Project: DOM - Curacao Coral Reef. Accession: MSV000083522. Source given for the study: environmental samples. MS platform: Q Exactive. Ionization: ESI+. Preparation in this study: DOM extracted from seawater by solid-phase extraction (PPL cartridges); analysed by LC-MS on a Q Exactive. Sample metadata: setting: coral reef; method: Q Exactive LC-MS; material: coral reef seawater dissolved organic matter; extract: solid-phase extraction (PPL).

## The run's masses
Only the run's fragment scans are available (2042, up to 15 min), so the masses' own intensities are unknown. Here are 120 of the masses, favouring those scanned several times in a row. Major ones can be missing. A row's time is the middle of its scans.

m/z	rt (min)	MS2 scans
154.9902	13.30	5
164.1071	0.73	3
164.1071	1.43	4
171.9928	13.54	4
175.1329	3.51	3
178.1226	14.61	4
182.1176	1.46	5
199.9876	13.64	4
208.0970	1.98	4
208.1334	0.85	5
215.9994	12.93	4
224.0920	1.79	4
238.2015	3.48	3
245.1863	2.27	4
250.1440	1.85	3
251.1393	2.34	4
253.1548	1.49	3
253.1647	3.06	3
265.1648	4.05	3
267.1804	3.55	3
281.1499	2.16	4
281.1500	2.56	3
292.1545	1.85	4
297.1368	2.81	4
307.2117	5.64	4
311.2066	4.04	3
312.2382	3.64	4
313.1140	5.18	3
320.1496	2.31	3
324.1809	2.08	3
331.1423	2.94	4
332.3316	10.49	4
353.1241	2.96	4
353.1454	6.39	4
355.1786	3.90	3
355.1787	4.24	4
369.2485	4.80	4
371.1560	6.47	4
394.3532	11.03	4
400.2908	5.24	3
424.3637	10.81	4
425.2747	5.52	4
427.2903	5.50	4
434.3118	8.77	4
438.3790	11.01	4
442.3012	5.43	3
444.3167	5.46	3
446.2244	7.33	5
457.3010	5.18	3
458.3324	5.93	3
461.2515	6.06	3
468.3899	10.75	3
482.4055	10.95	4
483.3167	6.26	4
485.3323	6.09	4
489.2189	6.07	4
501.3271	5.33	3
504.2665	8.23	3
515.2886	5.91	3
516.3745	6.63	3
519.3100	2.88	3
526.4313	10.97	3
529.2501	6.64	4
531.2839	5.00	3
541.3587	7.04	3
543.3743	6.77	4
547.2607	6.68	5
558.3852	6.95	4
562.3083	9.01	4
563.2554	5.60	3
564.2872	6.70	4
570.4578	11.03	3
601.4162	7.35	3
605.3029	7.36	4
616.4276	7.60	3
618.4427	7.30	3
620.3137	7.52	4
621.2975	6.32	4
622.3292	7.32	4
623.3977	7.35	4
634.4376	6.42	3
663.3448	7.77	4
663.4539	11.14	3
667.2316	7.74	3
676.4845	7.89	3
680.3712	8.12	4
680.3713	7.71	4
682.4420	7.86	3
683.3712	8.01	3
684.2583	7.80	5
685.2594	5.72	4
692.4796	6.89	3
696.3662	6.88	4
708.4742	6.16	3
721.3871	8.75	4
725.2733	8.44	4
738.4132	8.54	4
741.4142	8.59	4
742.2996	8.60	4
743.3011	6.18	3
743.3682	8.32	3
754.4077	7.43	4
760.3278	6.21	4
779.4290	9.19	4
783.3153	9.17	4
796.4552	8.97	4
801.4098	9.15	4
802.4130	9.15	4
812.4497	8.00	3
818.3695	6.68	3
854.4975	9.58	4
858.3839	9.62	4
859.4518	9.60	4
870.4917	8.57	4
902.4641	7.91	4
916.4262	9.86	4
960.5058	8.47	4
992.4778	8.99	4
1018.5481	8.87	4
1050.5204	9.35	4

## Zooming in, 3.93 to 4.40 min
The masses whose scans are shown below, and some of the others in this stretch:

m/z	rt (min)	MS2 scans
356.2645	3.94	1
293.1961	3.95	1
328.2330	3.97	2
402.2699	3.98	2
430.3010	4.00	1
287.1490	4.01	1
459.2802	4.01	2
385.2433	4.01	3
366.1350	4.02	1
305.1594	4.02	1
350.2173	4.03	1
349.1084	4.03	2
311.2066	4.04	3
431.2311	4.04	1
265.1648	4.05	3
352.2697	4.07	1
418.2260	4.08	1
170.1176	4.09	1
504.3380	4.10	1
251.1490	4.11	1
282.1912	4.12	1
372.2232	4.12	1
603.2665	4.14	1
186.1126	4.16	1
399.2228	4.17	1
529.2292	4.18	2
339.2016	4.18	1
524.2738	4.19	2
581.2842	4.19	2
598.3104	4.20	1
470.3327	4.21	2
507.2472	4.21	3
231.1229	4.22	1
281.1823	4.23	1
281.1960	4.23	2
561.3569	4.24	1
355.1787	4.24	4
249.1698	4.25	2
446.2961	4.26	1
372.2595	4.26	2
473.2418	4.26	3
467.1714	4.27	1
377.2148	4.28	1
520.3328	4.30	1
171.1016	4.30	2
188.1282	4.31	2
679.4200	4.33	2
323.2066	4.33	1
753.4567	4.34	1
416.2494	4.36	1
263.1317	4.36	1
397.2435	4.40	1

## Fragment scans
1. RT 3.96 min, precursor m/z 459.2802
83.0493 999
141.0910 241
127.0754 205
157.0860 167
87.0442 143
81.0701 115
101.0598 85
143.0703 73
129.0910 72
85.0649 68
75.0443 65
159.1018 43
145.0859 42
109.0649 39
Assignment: Tentative composition C20H43O11+. Class: Glycerolipids.
Assigned peaks: 159.1018: C8H15O3+; 157.0860: C8H13O3+; 145.0859: C7H13O3+; 143.0703: C7H11O3+; 141.0910: C8H13O2+; 129.0910: C7H13O2+; 127.0754: C7H11O2+; 101.0598: C5H9O2+; 87.0442: C4H7O2+; 85.0649: C5H9O+; 83.0493: C5H7O+; 81.0701: C6H9+; 75.0443: C3H7O2+

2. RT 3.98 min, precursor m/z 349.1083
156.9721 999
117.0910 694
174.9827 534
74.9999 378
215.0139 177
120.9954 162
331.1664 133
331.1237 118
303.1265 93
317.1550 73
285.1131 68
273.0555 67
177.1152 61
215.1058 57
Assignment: Reads as calcium adduct ion (CaC14H26O5Cl+).

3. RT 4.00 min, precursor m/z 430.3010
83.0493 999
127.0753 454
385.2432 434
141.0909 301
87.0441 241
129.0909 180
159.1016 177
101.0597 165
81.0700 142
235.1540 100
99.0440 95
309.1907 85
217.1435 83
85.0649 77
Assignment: Tentative composition C19H44NO9+.
Assigned peaks: 385.2432: C17H37O9+ loss of C2H7N; 235.1540: C11H23O5+; 217.1435: C11H21O4+; 159.1016: C8H15O3+; 141.0909: C8H13O2+; 129.0909: C7H13O2+; 127.0753: C7H11O2+; 101.0597: C5H9O2+; 99.0440: C5H7O2+; 87.0441: C4H7O2+; 85.0649: C5H9O+; 83.0493: C5H7O+; 81.0700: C6H9+

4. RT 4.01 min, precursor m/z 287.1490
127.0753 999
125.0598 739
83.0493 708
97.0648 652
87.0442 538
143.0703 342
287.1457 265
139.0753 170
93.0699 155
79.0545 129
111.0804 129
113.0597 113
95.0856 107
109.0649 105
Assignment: Composition C14H23O6+; not identified further.
Assigned peaks: 287.1457: precursor; 143.0703: C7H11O3+; 139.0753: C8H11O2+; 127.0753: C7H11O2+; 125.0598: C7H9O2+; 113.0597: C6H9O2+; 111.0804: C7H11O+; 109.0649: C7H9O+; 97.0648: C6H9O+; 95.0856: C7H11+; 93.0699: C7H9+; 87.0442: C4H7O2+; 83.0493: C5H7O+; 79.0545: C6H7+

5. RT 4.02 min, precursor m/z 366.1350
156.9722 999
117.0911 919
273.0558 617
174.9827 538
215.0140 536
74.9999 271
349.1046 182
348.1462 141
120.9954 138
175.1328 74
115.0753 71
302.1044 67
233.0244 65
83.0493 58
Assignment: Reads as calcium adduct ion (CaC14H29NO5Cl+).

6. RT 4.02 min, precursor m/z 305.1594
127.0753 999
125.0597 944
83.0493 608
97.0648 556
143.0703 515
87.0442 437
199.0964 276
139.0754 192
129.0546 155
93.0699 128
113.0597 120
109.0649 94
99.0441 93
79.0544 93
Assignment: Tentative composition C14H25O7+.
Assigned peaks: 199.0964: C10H15O4+; 143.0703: C7H11O3+; 139.0754: C8H11O2+; 129.0546: C6H9O3+; 127.0753: C7H11O2+; 125.0597: C7H9O2+; 113.0597: C6H9O2+; 109.0649: C7H9O+; 99.0441: C5H7O2+; 97.0648: C6H9O+; 93.0699: C7H9+; 87.0442: C4H7O2+; 83.0493: C5H7O+; 79.0544: C6H7+

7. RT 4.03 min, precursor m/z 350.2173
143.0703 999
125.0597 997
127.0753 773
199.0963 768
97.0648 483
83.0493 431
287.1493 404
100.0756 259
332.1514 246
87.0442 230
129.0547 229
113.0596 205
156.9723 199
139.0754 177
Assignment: Tentative composition C16H32NO7+.
Assigned peaks: 287.1493: C14H23O6+; 143.0703: C7H11O3+; 139.0754: C8H11O2+; 129.0547: C6H9O3+; 127.0753: C7H11O2+; 125.0597: C7H9O2+; 113.0596: C6H9O2+; 100.0756: C5H10NO+; 97.0648: C6H9O+; 87.0442: C4H7O2+; 83.0493: C5H7O+

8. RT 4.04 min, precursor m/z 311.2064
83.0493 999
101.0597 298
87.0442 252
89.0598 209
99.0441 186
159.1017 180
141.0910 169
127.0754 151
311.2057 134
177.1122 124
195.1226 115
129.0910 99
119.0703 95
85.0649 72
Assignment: Likely formula C14H30O7 ([M+H]+, ion C14H31O7+). This scan alone may not settle the call.
Assigned peaks: 311.2057: precursor; 195.1226: C8H19O5+; 177.1122: C8H17O4+; 159.1017: C8H15O3+; 141.0910: C8H13O2+; 129.0910: C7H13O2+; 127.0754: C7H11O2+; 119.0703: C5H11O3+; 101.0597: C5H9O2+; 99.0441: C5H7O2+; 89.0598: C4H9O2+; 87.0442: C4H7O2+; 85.0649: C5H9O+; 83.0493: C5H7O+

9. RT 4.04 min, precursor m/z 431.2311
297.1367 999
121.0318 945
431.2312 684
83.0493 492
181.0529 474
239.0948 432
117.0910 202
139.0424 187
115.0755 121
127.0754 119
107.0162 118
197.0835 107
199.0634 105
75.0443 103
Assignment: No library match. Tentative formulas, best first: C18H39O9S+ 0.26. Low-mass fragments fit 127.0754 C7H11O2+, 117.0910 C6H13O2+, 115.0755 C6H11O2+, 83.0493 C5H7O+, 75.0443 C3H7O2+.

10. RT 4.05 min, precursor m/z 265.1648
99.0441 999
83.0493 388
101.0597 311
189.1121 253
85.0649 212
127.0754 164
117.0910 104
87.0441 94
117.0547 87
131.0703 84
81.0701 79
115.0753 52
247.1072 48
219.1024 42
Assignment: Likely formula C12H24O6 ([M+H]+, ion C12H25O6+).
Assigned peaks: 189.1121: C9H17O4+ loss of C3H8O2; 131.0703: C6H11O3+; 127.0754: C7H11O2+; 117.0910: C6H13O2+; 117.0547: C5H9O3+; 115.0753: C6H11O2+; 101.0597: C5H9O2+; 99.0441: C5H7O2+; 87.0441: C4H7O2+; 85.0649: C5H9O+; 83.0493: C5H7O+; 81.0701: C6H9+

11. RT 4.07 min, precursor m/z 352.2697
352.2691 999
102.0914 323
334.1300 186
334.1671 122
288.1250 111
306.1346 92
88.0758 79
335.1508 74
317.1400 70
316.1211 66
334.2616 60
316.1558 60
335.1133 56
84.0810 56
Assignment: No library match. No formula scored well. Low-mass fragments fit 102.0914 C5H12NO+, 88.0758 C4H10NO+, 84.0810 C5H10N+. Possible markers: 84.0810 (lysine or pipecolate immonium).

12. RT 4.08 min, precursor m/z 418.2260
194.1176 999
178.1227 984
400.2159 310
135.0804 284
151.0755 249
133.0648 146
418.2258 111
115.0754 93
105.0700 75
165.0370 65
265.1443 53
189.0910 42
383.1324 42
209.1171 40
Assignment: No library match. Tentative formulas, best first: C20H36NO6S+ 0.81; C23H33ClN3O2+ 0.19. The first would be C20H35NO6S as [M+H]+. Under C20H36NO6S+: fragment formulas: 400.2159 C20H34NO5S+, 265.1443 C15H21O4+, 194.1176 C11H16NO2+, 189.0910 C12H13O2+, 178.1227 C11H16NO+, 165.0370 C9H9OS+, 151.0755 C9H11O2+, 135.0804 C9H11O+, 133.0648 C9H9O+, 115.0754 C6H11O2+, 105.0700 C8H9+. Precursor loses H2O to 400.2159.

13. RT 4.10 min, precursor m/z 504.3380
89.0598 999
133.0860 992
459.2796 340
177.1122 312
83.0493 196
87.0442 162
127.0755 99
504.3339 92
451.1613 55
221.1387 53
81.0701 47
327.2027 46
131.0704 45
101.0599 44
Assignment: Tentatively CCOCCOCCOCCOCCOCCOCCOCCOCCOCCOCCO (C22H46O11, [M+NH4]+). Class: Organooxygen compounds.
Possible structures for C22H46O11 [M+NH4]+ (probability): 0.61 CCOCCOCCOCCOCCOCCOCCOCCOCCOCCOCCO; 0.03 OCCOCCOCCOCCOCCCCOCCOCCOCCOCCOCCO; 0.36 not listed
Assigned peaks: 504.3339: precursor; 459.2796: C20H43O11+ loss of C2H7N; 221.1387: C10H21O5+; 177.1122: C8H17O4+; 133.0860: C6H13O3+; 131.0704: C6H11O3+; 127.0755: C7H11O2+; 101.0599: C5H9O2+; 89.0598: C4H9O2+; 87.0442: C4H7O2+; 83.0493: C5H7O+; 81.0701: C6H9+

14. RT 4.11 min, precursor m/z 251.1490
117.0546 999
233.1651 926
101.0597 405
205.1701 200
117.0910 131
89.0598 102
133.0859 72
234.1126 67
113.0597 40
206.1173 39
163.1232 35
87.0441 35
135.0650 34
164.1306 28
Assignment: Likely formula C11H22O6 ([M+H]+, ion C11H23O6+).
Assigned peaks: 133.0859: C6H13O3+; 117.0910: C6H13O2+; 117.0546: C5H9O3+; 113.0597: C6H9O2+; 101.0597: C5H9O2+; 89.0598: C4H9O2+

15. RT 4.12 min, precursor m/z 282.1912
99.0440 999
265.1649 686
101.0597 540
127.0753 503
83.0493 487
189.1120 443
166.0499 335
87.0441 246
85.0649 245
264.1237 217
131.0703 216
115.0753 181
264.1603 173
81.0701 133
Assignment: Elutes with scan 10, and together they fit one molecule, C12H24O6, as [M+H]+ there and [M+NH4]+ here. The ion is then C12H28NO6+.
Assigned peaks: 265.1649: C12H25O6+ loss of NH3; 189.1120: C9H17O4+; 131.0703: C6H11O3+; 127.0753: C7H11O2+; 115.0753: C6H11O2+; 101.0597: C5H9O2+; 99.0440: C5H7O2+; 87.0441: C4H7O2+; 85.0649: C5H9O+; 83.0493: C5H7O+; 81.0701: C6H9+

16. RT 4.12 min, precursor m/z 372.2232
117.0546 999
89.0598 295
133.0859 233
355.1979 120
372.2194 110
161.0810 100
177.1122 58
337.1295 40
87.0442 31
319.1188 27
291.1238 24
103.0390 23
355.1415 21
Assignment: Likely COC(=O)COCCOCCOCCOCCOCCOCCO (C15H30O9, [M+NH4]+). Class: Carboxylic acids and derivatives.
Possible structures for C15H30O9 [M+NH4]+ (probability): 0.73 COC(=O)COCCOCCOCCOCCOCCOCCO; 0.05 O=C(O)CCOCCOCCOCCOCCOCCOCCO; 0.22 not listed
Assigned peaks: 372.2194: precursor; 177.1122: C8H17O4+ from *CCOCCOCCOCCO; 161.0810: C7H13O4+; 133.0859: C6H13O3+ from *CCOCCOCCO; 117.0546: C5H9O3+; 89.0598: C4H9O2+ from *CCOCCO

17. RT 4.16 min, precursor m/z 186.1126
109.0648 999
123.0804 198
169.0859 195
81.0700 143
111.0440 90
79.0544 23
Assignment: Composition C9H16NO3+; not identified further.
Assigned peaks: 169.0859: C9H13O3+ loss of NH3; 123.0804: C8H11O+ loss of CH5NO2; 111.0440: C6H7O2+ loss of C3H9NO; 109.0648: C7H9O+ loss of C2H7NO2; 81.0700: C6H9+

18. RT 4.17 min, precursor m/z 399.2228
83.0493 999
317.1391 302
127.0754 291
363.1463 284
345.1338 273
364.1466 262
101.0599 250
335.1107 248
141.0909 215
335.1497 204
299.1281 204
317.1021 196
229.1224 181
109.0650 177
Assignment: Tentative composition C17H35O10+. This scan alone may not settle the call.

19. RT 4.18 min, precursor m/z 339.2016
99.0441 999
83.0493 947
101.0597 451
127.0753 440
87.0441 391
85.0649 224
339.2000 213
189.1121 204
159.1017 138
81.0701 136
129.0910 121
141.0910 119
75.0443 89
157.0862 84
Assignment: Likely formula C15H30O8 ([M+H]+, ion C15H31O8+).
Assigned peaks: 339.2000: precursor; 189.1121: C9H17O4+; 159.1017: C8H15O3+; 157.0862: C8H13O3+; 141.0910: C8H13O2+; 129.0910: C7H13O2+; 127.0753: C7H11O2+; 101.0597: C5H9O2+; 99.0441: C5H7O2+; 87.0441: C4H7O2+; 85.0649: C5H9O+; 83.0493: C5H7O+; 81.0701: C6H9+; 75.0443: C3H7O2+

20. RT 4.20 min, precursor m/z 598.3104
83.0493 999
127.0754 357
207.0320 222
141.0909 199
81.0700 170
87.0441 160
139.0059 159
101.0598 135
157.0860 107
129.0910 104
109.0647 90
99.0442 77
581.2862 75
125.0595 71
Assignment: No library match. No formula scored well. Low-mass fragments fit 157.0860 C8H13O3+, 141.0909 C8H13O2+, 129.0910 C7H13O2+, 127.0754 C7H11O2+, 125.0595 C7H9O2+, 109.0647 C7H9O+, 101.0598 C5H9O2+, 99.0442 C5H7O2+, 87.0441 C4H7O2+, 83.0493 C5H7O+, 81.0700 C6H9+.

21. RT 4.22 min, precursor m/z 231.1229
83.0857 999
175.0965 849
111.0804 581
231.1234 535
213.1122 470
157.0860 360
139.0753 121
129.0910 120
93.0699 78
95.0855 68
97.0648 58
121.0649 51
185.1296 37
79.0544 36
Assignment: Composition C11H19O5+; not identified further.
Possible structures for C11H18O5 [M+H]+ (probability): 0.24 8-(oxiran-2-ylmethoxy)-8-oxooctanoic acid, O=C(O)CCCCCCC(=O)OCC1CO1; 0.03 O=C1CCCCCCC(=O)OC(CO)CO1 (in silico); 0.73 not listed
Assigned peaks: 231.1234: precursor; 213.1122: C11H17O4+ loss of H2O; 175.0965: C8H15O4+ loss of C3H4O; 157.0860: C8H13O3+ loss of C3H6O2; 139.0753: C8H11O2+ loss of C3H8O3; 129.0910: C7H13O2+; 121.0649: C8H9O+; 111.0804: C7H11O+; 97.0648: C6H9O+; 95.0855: C7H11+; 93.0699: C7H9+; 83.0857: C6H11+

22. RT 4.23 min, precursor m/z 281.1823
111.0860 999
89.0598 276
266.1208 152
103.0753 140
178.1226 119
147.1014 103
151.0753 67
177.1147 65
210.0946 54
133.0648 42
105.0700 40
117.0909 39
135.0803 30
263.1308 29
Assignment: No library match. No formula scored well. Low-mass fragments fit 147.1014 C7H15O3+, 103.0753 C5H11O2+, 89.0598 C4H9O2+. Possible markers: 89.0598 (polyethylene glycol unit).

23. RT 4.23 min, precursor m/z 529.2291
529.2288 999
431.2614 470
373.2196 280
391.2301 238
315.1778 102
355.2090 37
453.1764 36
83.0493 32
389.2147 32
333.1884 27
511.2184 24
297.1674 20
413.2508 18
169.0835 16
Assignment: Tentative composition C20H42NaO12S+. This ion alone may not settle the call.
Assigned peaks: 529.2288: precursor; 511.2184: C20H40NaO11S+ loss of H2O; 453.1764: C17H34NaO10S+ loss of C3H8O2; 431.2614: C20H40NaO8+ loss of H2O4S; 391.2301: C17H36NaO8+; 389.2147: C17H34NaO8+; 373.2196: C17H34NaO7+; 333.1884: C14H30NaO7+; 315.1778: C14H28NaO6+; 83.0493: C5H7O+

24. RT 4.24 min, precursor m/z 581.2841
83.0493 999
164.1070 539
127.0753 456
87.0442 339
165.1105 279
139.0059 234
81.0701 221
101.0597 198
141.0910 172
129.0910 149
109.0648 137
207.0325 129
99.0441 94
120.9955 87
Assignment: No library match. No formula scored well. Low-mass fragments fit 164.1070 C10H14NO+, 141.0910 C8H13O2+, 129.0910 C7H13O2+, 127.0753 C7H11O2+, 109.0648 C7H9O+, 101.0597 C5H9O2+, 99.0441 C5H7O2+, 87.0442 C4H7O2+, 83.0493 C5H7O+, 81.0701 C6H9+.

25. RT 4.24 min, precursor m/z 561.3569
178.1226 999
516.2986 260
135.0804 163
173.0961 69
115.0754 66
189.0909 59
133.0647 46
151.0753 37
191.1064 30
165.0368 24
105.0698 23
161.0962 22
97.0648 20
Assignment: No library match. Tentative formulas, best first: C28H53N2O7S+ 0.17. Precursor loses C2H7N to 516.2986. Low-mass fragments fit 135.0804 C9H11O+, 115.0754 C6H11O2+.

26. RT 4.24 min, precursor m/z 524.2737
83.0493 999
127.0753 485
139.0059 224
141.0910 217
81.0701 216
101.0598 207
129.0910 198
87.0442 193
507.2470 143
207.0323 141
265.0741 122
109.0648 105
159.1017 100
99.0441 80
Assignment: Tentative composition C20H46NO12S+.
Assigned peaks: 507.2470: C20H43O12S+ loss of NH3; 265.0741: C10H17O6S+; 207.0323: C7H11O5S+; 159.1017: C8H15O3+; 141.0910: C8H13O2+; 139.0059: C3H7O4S+; 129.0910: C7H13O2+; 127.0753: C7H11O2+; 109.0648: C7H9O+; 101.0598: C5H9O2+; 99.0441: C5H7O2+; 87.0442: C4H7O2+; 83.0493: C5H7O+; 81.0701: C6H9+

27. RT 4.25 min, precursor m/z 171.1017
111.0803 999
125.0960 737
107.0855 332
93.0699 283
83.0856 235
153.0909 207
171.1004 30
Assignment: Likely formula C9H14O3 ([M+H]+, ion C9H15O3+). Class: Lactones.
Assigned peaks: 171.1004: precursor; 153.0909: C9H13O2+ loss of H2O; 125.0960: C8H13O+ loss of CH2O2; 111.0803: C7H11O+ loss of C2H4O2; 107.0855: C8H11+ loss of CH2O2 + H2O; 93.0699: C7H9+ loss of C2H6O3; 83.0856: C6H11+ loss of C3H4O3

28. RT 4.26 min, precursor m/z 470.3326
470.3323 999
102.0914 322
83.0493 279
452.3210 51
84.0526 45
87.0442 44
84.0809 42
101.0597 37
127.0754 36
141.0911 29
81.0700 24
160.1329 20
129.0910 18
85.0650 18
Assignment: The ion is best explained as C22H48NO9+.
Assigned peaks: 470.3323: precursor; 452.3210: C22H46NO8+ loss of H2O; 160.1329: C8H18NO2+; 141.0911: C8H13O2+; 129.0910: C7H13O2+; 127.0754: C7H11O2+; 102.0914: C5H12NO+; 101.0597: C5H9O2+; 87.0442: C4H7O2+; 85.0650: C5H9O+; 84.0809: C5H10N+; 83.0493: C5H7O+; 81.0700: C6H9+

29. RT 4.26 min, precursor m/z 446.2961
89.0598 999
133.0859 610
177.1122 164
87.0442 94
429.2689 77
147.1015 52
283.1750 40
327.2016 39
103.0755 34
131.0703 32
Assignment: Likely formula C19H40O10 ([M+NH4]+, ion C19H44NO10+). Class: Organooxygen compounds.
Possible structures for C19H40O10 [M+NH4]+ (probability): 0.27 CC(O)COCCOCCOCCOCCOCCOCCOCCOCCO; 0.09 CC(CO)OCCOCCOCCOCCOCCOCCOCCOCCO (in silico); 0.07 nonaethylene glycol monomethyl ether, COCCOCCOCCOCCOCCOCCOCCOCCOCCO; 0.04 OCCCOCCOCCOCCOCCOCCOCCOCCOCCO (in silico); 0.53 not listed
Assigned peaks: 429.2689: C19H41O10+ loss of NH3; 177.1122: C8H17O4+; 147.1015: C7H15O3+; 133.0859: C6H13O3+; 89.0598: C4H9O2+; 87.0442: C4H7O2+

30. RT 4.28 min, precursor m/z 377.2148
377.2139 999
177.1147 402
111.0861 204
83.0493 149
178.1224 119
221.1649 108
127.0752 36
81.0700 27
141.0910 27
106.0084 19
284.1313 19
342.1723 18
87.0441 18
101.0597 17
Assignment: Composition C16H34NaO8+; not identified further. This ion alone may not settle the call.

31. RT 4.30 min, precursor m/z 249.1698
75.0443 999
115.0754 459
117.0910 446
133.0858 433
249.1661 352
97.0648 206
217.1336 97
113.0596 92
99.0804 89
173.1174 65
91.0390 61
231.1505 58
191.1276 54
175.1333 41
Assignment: Composition C12H25O5+; not identified further.
Assigned peaks: 191.1276: C9H19O4+ loss of C3H6O; 175.1333: C9H19O3+ loss of C3H6O2; 173.1174: C9H17O3+ loss of C3H8O2; 133.0858: C6H13O3+; 117.0910: C6H13O2+; 115.0754: C6H11O2+; 113.0596: C6H9O2+; 99.0804: C6H11O+; 97.0648: C6H9O+; 91.0390: C3H7O3+; 75.0443: C3H7O2+

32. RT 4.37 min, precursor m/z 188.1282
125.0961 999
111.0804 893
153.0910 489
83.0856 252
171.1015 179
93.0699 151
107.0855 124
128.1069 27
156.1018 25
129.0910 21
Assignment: Elutes with scan 27, and together they fit one molecule, C9H14O3, as [M+H]+ there and [M+NH4]+ here. So this ion is probably C9H18NO3+.
Assigned peaks: 171.1015: C9H15O3+ loss of NH3; 153.0910: C9H13O2+ loss of H2O + NH3; 125.0961: C8H13O+ loss of CH5NO2; 111.0804: C7H11O+ loss of C2H7NO2; 107.0855: C8H11+; 93.0699: C7H9+; 83.0856: C6H11+

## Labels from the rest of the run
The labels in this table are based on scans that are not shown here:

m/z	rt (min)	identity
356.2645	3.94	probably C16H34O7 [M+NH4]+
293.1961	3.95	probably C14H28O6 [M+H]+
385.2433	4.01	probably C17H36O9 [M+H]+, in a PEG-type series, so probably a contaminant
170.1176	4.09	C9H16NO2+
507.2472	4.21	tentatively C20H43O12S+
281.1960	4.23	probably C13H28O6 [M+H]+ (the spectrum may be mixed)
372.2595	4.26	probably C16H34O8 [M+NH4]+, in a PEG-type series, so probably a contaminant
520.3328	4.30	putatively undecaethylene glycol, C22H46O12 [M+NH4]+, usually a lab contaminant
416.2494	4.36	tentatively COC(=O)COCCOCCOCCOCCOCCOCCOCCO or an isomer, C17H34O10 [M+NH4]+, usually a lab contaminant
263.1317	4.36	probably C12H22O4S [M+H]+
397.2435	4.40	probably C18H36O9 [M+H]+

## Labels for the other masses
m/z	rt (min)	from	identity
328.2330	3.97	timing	probably [M+NH4]+ of the molecule that gives 311.2066 (C14H30O7)
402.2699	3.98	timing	probably [M+NH4]+ of the molecule that gives 385.2433 (C17H36O9), in a PEG-type series, so probably a contaminant
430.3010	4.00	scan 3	tentatively C19H44NO9+
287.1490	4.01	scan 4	C14H23O6+
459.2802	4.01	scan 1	tentatively C20H43O11+, in a PEG-type series, so probably a contaminant
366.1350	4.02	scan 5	probably a calcium adduct ion
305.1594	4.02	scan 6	tentatively C14H25O7+
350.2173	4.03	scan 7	tentatively C16H32NO7+
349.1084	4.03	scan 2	probably a calcium adduct ion
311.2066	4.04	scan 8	probably C14H30O7 [M+H]+
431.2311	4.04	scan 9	unknown
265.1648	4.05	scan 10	probably C12H24O6 [M+H]+
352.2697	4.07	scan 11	unknown
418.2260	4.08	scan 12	unknown
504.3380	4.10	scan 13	tentatively CCOCCOCCOCCOCCOCCOCCOCCOCCOCCOCCO, C22H46O11 [M+NH4]+, usually a lab contaminant
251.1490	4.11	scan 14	probably C11H22O6 [M+H]+
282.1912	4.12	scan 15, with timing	probably [M+NH4]+ of the molecule that gives 265.1648 (C12H24O6)
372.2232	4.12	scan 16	likely COC(=O)COCCOCCOCCOCCOCCOCCO, C15H30O9 [M+NH4]+, usually a lab contaminant
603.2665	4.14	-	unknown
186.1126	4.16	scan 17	C9H16NO3+
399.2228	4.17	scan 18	tentatively C17H35O10+
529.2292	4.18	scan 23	tentatively C20H42NaO12S+
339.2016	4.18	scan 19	probably C15H30O8 [M+H]+
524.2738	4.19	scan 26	tentatively C20H46NO12S+
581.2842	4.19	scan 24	unknown
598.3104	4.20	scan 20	unknown
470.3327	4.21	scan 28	C22H48NO9+
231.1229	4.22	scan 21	C11H19O5+
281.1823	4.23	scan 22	unknown
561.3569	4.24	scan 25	unknown
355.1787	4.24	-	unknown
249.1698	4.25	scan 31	C12H25O5+
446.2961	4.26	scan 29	probably C19H40O10 [M+NH4]+, in a PEG-type series, so probably a contaminant
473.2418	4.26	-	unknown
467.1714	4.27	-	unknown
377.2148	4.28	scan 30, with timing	probably [M+Na]+ of the molecule that gives 372.2595 (C16H34O8), in a PEG-type series, so probably a contaminant
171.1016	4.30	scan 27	probably C9H14O3 [M+H]+
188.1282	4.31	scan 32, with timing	probably [M+NH4]+ of the molecule that gives 171.1016 (C9H14O3)
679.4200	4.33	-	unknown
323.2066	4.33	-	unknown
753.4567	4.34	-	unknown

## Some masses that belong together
- At 4.01 min, 2 masses probably come from one molecule, C17H36O9, in a PEG-type series, so probably a contaminant: 385.2433 [M+H]+ and 402.2699 [M+NH4]+.
- At 4.04 min, 2 masses probably come from one molecule, C14H30O7: 311.2066 [M+H]+ and 328.2330 [M+NH4]+.
- At 4.05 min, 2 masses probably come from one molecule, C12H24O6: 265.1648 [M+H]+ and 282.1912 [M+NH4]+.
- At 4.26 min, 2 masses probably come from one molecule, C16H34O8, in a PEG-type series, so probably a contaminant: 372.2595 [M+NH4]+ and 377.2148 [M+Na]+.
- At 4.30 min, 2 masses probably come from one molecule, C9H14O3: 171.1016 [M+H]+ and 188.1282 [M+NH4]+.